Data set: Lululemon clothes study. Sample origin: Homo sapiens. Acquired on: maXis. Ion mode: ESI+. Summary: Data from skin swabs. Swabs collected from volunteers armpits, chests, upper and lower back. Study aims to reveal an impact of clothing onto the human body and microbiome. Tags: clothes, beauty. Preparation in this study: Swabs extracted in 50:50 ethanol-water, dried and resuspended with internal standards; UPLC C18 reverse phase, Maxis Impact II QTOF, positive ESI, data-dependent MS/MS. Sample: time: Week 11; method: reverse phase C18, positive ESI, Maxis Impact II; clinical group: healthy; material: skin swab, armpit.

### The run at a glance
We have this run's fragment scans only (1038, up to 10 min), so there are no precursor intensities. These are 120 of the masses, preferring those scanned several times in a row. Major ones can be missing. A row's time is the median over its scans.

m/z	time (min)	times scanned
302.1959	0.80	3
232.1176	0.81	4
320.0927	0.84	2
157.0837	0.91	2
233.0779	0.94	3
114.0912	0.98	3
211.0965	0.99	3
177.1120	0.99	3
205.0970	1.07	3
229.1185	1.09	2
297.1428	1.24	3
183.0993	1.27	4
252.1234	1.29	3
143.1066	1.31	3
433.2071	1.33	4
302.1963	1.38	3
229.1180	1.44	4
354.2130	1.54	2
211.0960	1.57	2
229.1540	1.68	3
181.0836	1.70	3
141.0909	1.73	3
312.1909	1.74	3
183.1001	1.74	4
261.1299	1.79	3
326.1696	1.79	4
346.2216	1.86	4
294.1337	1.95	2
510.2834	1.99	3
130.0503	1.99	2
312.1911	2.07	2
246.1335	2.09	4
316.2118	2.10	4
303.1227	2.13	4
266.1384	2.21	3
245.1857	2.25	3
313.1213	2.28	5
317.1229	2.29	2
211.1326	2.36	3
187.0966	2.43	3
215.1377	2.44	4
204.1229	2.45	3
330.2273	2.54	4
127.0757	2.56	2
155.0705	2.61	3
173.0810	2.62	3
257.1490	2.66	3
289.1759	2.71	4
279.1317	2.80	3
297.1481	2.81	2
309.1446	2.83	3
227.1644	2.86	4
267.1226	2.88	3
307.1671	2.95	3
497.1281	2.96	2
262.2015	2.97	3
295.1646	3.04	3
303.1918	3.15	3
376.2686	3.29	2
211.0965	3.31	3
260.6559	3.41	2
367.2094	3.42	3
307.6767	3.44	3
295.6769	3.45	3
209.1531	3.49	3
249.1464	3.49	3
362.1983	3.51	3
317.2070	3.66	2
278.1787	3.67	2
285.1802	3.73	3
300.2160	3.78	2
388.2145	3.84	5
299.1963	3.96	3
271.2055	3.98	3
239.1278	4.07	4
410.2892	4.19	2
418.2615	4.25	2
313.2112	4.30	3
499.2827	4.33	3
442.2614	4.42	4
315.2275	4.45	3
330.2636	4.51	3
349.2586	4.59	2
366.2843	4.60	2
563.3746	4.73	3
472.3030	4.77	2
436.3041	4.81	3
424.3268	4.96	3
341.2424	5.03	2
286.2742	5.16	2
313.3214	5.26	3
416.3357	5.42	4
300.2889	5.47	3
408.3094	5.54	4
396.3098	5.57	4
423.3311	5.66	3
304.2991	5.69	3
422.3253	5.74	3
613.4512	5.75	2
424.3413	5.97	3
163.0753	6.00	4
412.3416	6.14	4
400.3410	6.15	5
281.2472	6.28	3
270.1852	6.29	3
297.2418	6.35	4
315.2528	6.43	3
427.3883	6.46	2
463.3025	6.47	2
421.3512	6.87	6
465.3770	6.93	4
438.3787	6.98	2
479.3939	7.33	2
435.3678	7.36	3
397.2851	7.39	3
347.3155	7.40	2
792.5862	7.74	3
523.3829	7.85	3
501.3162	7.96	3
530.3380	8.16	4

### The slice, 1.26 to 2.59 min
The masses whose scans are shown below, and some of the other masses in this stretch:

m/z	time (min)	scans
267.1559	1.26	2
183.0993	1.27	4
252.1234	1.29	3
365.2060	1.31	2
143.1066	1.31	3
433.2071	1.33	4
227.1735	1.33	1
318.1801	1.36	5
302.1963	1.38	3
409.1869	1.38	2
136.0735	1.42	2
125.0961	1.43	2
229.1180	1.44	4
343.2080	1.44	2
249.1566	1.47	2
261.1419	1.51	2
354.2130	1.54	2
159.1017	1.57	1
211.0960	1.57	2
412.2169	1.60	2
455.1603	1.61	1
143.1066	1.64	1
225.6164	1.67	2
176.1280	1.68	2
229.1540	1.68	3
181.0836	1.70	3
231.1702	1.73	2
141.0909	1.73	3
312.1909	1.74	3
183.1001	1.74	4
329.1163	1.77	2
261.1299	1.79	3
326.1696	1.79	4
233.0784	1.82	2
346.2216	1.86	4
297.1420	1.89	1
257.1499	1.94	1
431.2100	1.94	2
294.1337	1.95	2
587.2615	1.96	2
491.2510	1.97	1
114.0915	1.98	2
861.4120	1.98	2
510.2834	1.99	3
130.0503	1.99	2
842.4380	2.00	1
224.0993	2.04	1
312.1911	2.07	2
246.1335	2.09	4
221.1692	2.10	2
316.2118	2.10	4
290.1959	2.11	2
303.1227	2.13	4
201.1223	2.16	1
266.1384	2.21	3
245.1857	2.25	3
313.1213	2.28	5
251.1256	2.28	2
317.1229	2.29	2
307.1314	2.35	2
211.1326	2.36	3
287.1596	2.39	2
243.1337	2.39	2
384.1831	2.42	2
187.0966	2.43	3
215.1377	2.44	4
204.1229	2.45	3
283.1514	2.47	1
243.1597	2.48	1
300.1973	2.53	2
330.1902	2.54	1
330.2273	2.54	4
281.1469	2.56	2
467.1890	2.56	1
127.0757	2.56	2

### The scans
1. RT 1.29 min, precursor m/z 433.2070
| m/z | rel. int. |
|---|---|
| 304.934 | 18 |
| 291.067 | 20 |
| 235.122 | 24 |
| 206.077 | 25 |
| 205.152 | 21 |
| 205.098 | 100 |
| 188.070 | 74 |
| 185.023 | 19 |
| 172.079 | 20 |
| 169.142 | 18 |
Ion formula probably C26H29N2O4+. This scan alone may not settle the call.
Fragment ions:
- m/z 188.070 C11H10NO2+
- m/z 205.098 C11H13N2O2+
- m/z 235.122 C16H15N2+
- m/z 291.067 C18H11O4+

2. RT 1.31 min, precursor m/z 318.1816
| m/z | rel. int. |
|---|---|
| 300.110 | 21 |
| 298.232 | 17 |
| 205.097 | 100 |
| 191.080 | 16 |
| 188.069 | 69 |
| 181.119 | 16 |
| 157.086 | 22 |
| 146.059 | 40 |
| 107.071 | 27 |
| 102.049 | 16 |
Tentatively H-ile-trp-oh, CCC(C)C(N)C(=O)NC(Cc1c[nH]c2ccccc12)C(=O)O or a related isomer (C17H23N3O3, [M+H]+).
Structure candidates for C17H23N3O3 [M+H]+, most likely first:
- H-ile-trp-oh, CCC(C)C(N)C(=O)NC(Cc1c[nH]c2ccccc12)C(=O)O 21%
- 2-(6-aminohexanoylamino)-3-(1H-indol-3-yl)propanoic acid, NCCCCCC(=O)NC(Cc1c[nH]c2ccccc12)C(=O)O (in silico) 4%
- Leu-Trp, CC(C)CC(N)C(=O)NC(Cc1c[nH]c2ccccc12)C(=O)O 4%
- other 71%
Fragment ions:
- m/z 107.071 C4H11O3+
- m/z 146.059 C9H8NO+
- m/z 157.086 C8H13O3+
- m/z 188.069 C11H10NO2+
- m/z 191.080 C10H11N2O2+
- m/z 205.097 C11H13N2O2+

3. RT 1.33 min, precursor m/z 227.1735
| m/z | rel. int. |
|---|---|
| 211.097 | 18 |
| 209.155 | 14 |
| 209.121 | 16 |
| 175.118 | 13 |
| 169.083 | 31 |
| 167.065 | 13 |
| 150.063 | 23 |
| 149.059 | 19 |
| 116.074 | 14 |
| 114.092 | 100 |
The ion is C12H23N2O2+. This scan alone may not settle the call. Much of the strong signal is not assigned to this ion.

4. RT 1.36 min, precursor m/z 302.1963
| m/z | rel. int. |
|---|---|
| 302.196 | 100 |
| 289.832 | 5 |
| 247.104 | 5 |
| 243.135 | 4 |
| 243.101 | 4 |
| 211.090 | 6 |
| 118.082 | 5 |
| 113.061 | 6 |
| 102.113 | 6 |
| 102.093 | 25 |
The ion is C15H28NO5+. This scan alone may not settle the call.

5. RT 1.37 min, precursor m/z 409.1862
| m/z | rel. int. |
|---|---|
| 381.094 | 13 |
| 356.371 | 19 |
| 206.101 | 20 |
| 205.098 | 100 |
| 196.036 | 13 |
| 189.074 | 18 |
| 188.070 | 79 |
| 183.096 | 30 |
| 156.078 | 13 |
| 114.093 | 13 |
Ion formula probably C22H25N4O4+. This scan alone may not settle the call.
Fragment ions:
- m/z 114.093 C6H12NO+
- m/z 188.070 C11H10NO2+
- m/z 196.036 C7H6N3O4+
- m/z 205.098 C11H13N2O2+

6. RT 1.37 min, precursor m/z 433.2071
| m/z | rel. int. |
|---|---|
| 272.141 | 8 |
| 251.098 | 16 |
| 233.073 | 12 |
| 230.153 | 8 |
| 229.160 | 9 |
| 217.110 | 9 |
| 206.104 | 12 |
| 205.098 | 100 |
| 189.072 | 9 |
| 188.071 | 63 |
Ion formula probably C26H29N2O4+. This scan alone may not settle the call.
Fragment ions:
- m/z 188.071 C11H10NO2+
- m/z 205.098 C11H13N2O2+
- m/z 229.160 C16H21O+
- m/z 230.153 C15H20NO+
- m/z 233.073 C15H9N2O+

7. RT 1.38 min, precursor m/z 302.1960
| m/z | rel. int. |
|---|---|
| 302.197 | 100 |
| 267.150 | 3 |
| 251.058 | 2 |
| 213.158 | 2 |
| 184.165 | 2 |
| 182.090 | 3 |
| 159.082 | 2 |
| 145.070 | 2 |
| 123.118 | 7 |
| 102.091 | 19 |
[M+H]+ of C15H27NO5; best candidate, uncertain: CC1(C)CC(OC(=O)CCC(=O)O)CC(C)(C)N1CCO. This scan alone may not settle the call.
Structure candidates for C15H27NO5 [M+H]+, most likely first:
- CC1(C)CC(OC(=O)CCC(=O)O)CC(C)(C)N1CCO 58%
- CC1(C)CC(O)CC(C)(C)N1CCOC(=O)CCC(=O)O 4%
- CCON1C(C)(C)CC(OC(=O)CCC(=O)O)CC1(C)C 3%
- CC(O)N1C(C)(C)CC(OC(=O)CCC(=O)O)CC1(C)C 3%
- other 32%
Fragment ions:
- m/z 102.091 C5H12NO+
- m/z 123.118 C9H15+
- m/z 159.082 C11H11O+
- m/z 302.197 precursor

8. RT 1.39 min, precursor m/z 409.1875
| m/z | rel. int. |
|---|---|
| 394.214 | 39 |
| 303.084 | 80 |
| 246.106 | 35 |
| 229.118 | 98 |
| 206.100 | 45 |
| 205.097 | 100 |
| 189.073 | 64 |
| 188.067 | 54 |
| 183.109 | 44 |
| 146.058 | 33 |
Ion formula probably C22H25N4O4+. This scan alone may not settle the call.
Fragment ions:
- m/z 183.109 C4H15N4O4+
- m/z 188.067 C6H10N3O4+
- m/z 205.097 C11H13N2O2+
- m/z 229.118 C10H17N2O4+

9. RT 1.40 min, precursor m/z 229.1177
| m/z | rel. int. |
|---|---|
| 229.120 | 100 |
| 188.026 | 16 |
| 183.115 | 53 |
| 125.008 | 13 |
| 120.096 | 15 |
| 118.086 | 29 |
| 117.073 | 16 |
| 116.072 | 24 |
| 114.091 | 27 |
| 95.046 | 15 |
Tentatively Pyroglutamylvaline, CC(C)C(NC(=O)C1CCC(=O)N1)C(=O)O or a related isomer (C10H16N2O4, [M+H]+). This scan alone may not settle the call.
Fragment ions:
- m/z 114.091 C6H12NO+
- m/z 116.072 C5H10NO2+
- m/z 118.086 C5H12NO2+
- m/z 183.115 C9H15N2O2+ (CH2O2 lost)
- m/z 229.120 precursor

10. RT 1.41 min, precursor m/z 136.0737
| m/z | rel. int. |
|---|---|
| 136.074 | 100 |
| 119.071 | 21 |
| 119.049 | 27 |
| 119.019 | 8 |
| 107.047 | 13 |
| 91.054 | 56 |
Ion formula probably C6H11NNaO+. This scan alone may not settle the call.

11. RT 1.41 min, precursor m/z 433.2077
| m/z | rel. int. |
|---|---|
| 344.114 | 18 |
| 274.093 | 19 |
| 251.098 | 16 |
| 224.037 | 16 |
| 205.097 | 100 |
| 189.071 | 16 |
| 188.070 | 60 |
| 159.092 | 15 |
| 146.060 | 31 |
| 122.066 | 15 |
Ion formula probably C26H29N2O4+. This scan alone may not settle the call.
Fragment ions:
- m/z 146.060 C9H8NO+
- m/z 159.092 C10H11N2+
- m/z 188.070 C11H10NO2+
- m/z 205.097 C11H13N2O2+

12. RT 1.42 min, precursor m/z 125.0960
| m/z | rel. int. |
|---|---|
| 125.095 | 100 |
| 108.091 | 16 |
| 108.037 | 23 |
Ion formula probably C8H13O+. This scan alone may not settle the call.

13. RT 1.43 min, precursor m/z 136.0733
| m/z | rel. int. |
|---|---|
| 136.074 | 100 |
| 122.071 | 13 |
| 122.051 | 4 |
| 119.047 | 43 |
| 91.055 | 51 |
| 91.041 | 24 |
Ion formula probably C6H11NNaO+.
Fragment ions:
- m/z 119.047 C6H8NaO+ (NH3 lost)
- m/z 136.074 precursor

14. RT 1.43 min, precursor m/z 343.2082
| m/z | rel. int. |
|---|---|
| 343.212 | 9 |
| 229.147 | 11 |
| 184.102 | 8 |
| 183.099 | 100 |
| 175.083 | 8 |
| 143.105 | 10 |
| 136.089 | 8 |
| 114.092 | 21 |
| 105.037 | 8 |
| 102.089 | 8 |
The ion is C16H32NaO6+. This scan alone may not settle the call.
Fragment ions:
- m/z 183.099 C8H16NaO3+
- m/z 343.212 precursor

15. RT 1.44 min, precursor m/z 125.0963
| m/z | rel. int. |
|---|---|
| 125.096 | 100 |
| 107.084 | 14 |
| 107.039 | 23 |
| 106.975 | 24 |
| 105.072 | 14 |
Likely formula C8H12O ([M+H]+, ion C8H13O+).

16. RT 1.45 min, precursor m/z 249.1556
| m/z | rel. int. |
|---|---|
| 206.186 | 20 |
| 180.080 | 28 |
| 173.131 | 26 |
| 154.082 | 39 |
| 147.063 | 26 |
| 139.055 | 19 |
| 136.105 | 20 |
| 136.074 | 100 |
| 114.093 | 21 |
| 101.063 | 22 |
The ion is C12H22N2NaO2+. This scan alone may not settle the call.

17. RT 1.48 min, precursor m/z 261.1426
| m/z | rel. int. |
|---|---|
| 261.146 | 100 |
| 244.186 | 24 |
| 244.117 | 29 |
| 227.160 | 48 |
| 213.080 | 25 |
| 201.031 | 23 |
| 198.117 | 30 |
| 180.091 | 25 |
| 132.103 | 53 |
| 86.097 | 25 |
The ion is C11H21N2O5+. This scan alone may not settle the call. Much of the strong signal is not assigned to this ion.

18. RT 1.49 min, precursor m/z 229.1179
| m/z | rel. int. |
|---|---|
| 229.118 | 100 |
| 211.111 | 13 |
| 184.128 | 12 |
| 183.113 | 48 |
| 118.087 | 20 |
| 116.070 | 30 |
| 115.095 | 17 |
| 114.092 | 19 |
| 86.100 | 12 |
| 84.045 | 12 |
Likely formula C10H16N2O4 ([M+H]+, ion C10H17N2O4+).
Structure candidates for C10H16N2O4 [M+H]+, most likely first:
- Pyroglutamylvaline, CC(C)C(NC(=O)C1CCC(=O)N1)C(=O)O 43%
- other 57%
Fragment ions:
- m/z 84.045 C4H6NO+
- m/z 114.092 C6H12NO+
- m/z 116.070 C5H10NO2+
- m/z 118.087 C5H12NO2+
- m/z 183.113 C9H15N2O2+ (CH2O2 lost)
- m/z 229.118 precursor

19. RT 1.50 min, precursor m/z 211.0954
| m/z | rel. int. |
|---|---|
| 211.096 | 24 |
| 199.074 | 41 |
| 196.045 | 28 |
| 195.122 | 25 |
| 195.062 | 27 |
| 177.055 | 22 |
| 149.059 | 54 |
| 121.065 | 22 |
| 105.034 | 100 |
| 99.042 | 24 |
Ion formula probably C11H15O4+.
Structure candidates for C11H14O4 [M+H]+, most likely first:
- 2-(2-Hydroxyethoxy)ethyl benzoate, O=C(OCCOCCO)c1ccccc1 46%
- other 54%
Fragment ions:
- m/z 105.034 C7H5O+
- m/z 121.065 C8H9O+ (C3H6O3 lost)
- m/z 149.059 C9H9O2+ (C2H6O2 lost)
- m/z 177.055 C10H9O3+
- m/z 211.096 precursor

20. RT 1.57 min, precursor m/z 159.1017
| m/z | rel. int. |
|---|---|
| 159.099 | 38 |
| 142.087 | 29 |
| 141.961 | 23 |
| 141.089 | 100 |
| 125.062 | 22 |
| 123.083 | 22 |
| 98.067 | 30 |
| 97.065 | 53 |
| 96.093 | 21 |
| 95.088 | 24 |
Likely formula C8H14O3 ([M+H]+, ion C8H15O3+).
Structure candidates for C8H14O3 [M+H]+, most likely first:
- 7a-methyl-2,3,3a,5,6,7-hexahydrofuro[3,2-b]pyran-3-ol, CC12CCCOC1C(O)CO2 13%
- 4-hydroxy-4-propan-2-yloxan-2-one, CC(C)C1(O)CCOC(=O)C1 6%
- 4-(1-hydroxyethyl)-4-methyloxan-2-one, CC(O)C1(C)CCOC(=O)C1 5%
- other 76%
Fragment ions:
- m/z 97.065 C6H9O+ (C2H6O2 lost)
- m/z 125.062 C7H9O2+
- m/z 141.089 C8H13O2+ (H2O lost)

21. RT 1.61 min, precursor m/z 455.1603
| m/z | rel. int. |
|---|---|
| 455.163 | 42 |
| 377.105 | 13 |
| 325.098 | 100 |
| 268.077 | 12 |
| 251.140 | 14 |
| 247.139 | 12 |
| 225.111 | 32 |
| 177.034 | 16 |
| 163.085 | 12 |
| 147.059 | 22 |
Not annotated.

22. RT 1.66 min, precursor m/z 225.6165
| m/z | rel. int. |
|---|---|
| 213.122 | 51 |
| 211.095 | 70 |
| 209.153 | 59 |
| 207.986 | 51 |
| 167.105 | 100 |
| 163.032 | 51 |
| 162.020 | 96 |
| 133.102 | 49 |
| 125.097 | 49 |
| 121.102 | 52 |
Unknown.

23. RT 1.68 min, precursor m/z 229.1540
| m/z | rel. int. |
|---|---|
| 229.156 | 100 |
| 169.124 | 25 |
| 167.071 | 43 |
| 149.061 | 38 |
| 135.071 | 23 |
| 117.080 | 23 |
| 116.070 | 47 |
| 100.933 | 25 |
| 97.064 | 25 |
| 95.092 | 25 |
Ion formula probably C11H21N2O3+. This scan alone may not settle the call.

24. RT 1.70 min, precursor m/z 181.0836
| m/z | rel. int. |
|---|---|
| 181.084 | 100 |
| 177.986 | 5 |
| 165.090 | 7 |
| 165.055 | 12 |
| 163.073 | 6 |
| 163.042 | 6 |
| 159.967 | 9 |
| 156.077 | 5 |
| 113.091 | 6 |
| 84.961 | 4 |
Ion formula probably C8H14NaO3+. Another ion of the same compound would help confirm this.

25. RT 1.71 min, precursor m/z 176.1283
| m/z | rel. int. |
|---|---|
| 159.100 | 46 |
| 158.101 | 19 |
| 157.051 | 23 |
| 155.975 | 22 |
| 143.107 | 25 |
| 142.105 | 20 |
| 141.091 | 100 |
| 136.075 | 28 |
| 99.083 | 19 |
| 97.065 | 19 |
The ion is C8H18NO3+.

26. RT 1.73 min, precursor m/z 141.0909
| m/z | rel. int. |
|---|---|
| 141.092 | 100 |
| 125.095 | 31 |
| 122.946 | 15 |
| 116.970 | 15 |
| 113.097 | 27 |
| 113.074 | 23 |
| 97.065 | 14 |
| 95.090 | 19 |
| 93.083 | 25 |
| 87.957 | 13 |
The ion is C8H13O2+.

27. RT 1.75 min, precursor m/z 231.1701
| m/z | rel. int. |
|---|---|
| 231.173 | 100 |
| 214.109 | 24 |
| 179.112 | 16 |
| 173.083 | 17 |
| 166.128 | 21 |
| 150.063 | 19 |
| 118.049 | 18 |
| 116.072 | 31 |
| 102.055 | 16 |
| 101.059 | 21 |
Ion formula probably C11H23N2O3+.

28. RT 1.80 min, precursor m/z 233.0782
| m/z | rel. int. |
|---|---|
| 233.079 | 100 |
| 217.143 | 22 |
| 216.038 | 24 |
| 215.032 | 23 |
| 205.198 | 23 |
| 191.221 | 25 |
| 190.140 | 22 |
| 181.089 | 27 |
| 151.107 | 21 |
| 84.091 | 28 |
Ion formula probably C11H14NaO4+. Another ion of the same compound would help confirm this. Much of the strong signal is not assigned to this ion.

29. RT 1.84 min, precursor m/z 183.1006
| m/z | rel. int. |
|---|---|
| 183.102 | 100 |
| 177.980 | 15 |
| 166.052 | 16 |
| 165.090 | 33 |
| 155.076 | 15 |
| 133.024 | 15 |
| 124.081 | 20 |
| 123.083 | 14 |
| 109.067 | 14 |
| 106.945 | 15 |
Ion formula probably C10H15O3+. Much of the strong signal is not assigned to this ion.

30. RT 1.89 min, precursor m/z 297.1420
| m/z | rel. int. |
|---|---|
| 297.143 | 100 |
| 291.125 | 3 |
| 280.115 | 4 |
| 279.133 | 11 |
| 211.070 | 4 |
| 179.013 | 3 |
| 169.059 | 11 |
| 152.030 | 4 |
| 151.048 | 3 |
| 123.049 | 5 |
Ion formula probably C12H22N2NaO5+. This scan alone may not settle the call.

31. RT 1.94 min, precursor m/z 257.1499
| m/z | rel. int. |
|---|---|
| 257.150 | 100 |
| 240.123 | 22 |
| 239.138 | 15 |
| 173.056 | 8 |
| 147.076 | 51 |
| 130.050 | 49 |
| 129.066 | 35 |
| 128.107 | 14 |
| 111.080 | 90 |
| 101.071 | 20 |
Likely formula C12H20N2O4 ([M+H]+, ion C12H21N2O4+). Likely class: Carboxylic acids and derivatives.
Structure candidates for C12H20N2O4 [M+H]+, most likely first:
- N(2)-[(2E)-3-methylhex-2-enoyl]-glutamine, CCCC(C)=CC(=O)NC(CCC(N)=O)C(=O)O 17%
- 5-amino-2-(hept-2-enoylamino)-5-oxopentanoic acid, CCCCC=CC(=O)NC(CCC(N)=O)C(=O)O (in silico) 6%
- other 77%
Fragment ions:
- m/z 101.071 C4H9N2O+
- m/z 111.080 C7H11O+
- m/z 128.107 C7H14NO+
- m/z 129.066 C5H9N2O2+
- m/z 130.050 C5H8NO3+
- m/z 147.076 C5H11N2O3+
- m/z 173.056 C6H9N2O4+ (C6H12 lost)
- m/z 239.138 C12H19N2O3+ (H2O lost)
- m/z 240.123 C12H18NO4+ (NH3 lost)
- m/z 257.150 precursor

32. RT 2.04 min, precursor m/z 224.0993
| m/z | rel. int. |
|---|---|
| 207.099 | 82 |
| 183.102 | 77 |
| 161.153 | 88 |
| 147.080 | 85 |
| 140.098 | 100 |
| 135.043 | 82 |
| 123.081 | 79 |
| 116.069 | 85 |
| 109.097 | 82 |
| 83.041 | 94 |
Small ions: 116.069 C5H10NO2+.

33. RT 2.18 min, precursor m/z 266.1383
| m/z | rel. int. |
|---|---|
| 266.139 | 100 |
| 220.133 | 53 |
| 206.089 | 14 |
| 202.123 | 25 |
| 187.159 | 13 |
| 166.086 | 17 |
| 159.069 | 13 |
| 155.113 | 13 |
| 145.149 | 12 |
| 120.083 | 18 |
Ion formula probably C14H20NO4+.

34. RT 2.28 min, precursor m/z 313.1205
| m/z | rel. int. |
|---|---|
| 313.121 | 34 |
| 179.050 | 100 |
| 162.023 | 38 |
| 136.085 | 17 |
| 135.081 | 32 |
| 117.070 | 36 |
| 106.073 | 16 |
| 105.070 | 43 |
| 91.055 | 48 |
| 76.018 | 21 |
Likely formula C14H20N2O4S ([M+H]+, ion C14H21N2O4S+).
Fragment ions:
- m/z 91.055 C7H7+
- m/z 105.070 C8H9+
- m/z 117.070 C9H9+
- m/z 135.081 C9H11O+
- m/z 162.023 C5H8NO3S+
- m/z 313.121 precursor

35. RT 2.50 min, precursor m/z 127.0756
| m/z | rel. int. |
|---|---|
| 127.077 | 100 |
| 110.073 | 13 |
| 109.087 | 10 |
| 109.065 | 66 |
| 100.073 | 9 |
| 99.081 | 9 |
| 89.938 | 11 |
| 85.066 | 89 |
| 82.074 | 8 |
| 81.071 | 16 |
The ion is C7H11O2+. Likely class: Organooxygen compounds.
Fragment ions:
- m/z 81.071 C6H9+ (CH2O2 lost)
- m/z 85.066 C5H9O+ (C2H2O lost)
- m/z 99.081 C6H11O+ (CO lost)
- m/z 109.065 C7H9O+ (H2O lost)
- m/z 127.077 precursor

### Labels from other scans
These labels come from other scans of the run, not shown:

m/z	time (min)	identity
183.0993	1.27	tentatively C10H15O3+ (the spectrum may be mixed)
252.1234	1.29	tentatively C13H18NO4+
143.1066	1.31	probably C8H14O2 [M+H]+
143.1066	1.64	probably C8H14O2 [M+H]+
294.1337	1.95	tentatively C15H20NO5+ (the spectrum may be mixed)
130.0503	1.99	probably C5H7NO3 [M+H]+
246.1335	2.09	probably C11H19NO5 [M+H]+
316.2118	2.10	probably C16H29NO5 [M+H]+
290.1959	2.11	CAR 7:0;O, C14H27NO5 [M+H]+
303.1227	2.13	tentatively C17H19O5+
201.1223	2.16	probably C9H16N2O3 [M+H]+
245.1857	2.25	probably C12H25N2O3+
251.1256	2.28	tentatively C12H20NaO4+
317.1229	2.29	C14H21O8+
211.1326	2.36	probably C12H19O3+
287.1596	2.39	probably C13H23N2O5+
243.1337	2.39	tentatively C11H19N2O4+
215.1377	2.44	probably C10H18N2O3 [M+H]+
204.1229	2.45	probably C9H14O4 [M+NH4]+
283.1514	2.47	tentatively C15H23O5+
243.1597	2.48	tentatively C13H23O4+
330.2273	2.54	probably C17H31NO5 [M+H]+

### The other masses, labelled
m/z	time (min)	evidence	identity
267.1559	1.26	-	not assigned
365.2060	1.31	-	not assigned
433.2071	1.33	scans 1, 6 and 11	tentatively C26H29N2O4+
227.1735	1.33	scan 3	probably C12H23N2O2+ (the spectrum may be mixed)
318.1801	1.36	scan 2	tentatively H-ile-trp-oh or an isomer, C17H23N3O3 [M+H]+
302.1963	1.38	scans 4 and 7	tentatively CC1(C)CC(OC(=O)CCC(=O)O)CC(C)(C)N1CCO, C15H27NO5 [M+H]+, usually a lab contaminant
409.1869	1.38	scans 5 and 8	tentatively C22H25N4O4+
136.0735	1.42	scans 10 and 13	tentatively C6H11NNaO+
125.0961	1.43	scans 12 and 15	probably C8H12O [M+H]+
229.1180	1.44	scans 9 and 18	tentatively Pyroglutamylvaline or an isomer, C10H16N2O4 [M+H]+
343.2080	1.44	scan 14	probably C16H32NaO6+
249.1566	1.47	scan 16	probably C12H22N2NaO2+
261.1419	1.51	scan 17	probably C11H21N2O5+ (the spectrum may be mixed)
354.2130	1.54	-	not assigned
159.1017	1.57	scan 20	probably C8H14O3 [M+H]+
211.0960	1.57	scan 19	tentatively C11H15O4+
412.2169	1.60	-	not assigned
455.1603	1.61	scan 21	not assigned
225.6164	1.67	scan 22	not assigned
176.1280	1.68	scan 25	probably C8H18NO3+
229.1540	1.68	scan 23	tentatively C11H21N2O3+
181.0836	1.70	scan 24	tentatively C8H14NaO3+
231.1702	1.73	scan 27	tentatively C11H23N2O3+
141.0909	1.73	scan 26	probably C8H13O2+
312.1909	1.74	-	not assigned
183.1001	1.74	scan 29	tentatively C10H15O3+ (the spectrum may be mixed)
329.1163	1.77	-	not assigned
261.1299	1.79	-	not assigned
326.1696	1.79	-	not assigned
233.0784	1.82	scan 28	tentatively C11H14NaO4+ (the spectrum may be mixed)
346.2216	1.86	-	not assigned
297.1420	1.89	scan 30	tentatively C12H22N2NaO5+
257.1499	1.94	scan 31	probably C12H20N2O4 [M+H]+
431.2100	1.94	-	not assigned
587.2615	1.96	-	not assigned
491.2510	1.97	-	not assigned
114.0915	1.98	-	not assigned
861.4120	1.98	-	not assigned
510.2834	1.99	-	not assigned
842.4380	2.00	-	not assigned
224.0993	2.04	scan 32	not assigned
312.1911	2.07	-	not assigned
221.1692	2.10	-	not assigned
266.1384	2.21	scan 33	tentatively C14H20NO4+
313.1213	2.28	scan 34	probably C14H20N2O4S [M+H]+
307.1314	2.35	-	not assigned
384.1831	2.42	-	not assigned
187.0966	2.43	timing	probably [M+H]+ of the molecule that gives 204.1229 (C9H14O4)
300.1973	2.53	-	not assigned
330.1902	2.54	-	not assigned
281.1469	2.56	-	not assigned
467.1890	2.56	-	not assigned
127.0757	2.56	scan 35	C7H11O2+

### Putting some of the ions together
- At 2.45 min, 2 masses probably come from one molecule, C9H14O4: 204.1229 [M+NH4]+ and 187.0966 [M+H]+.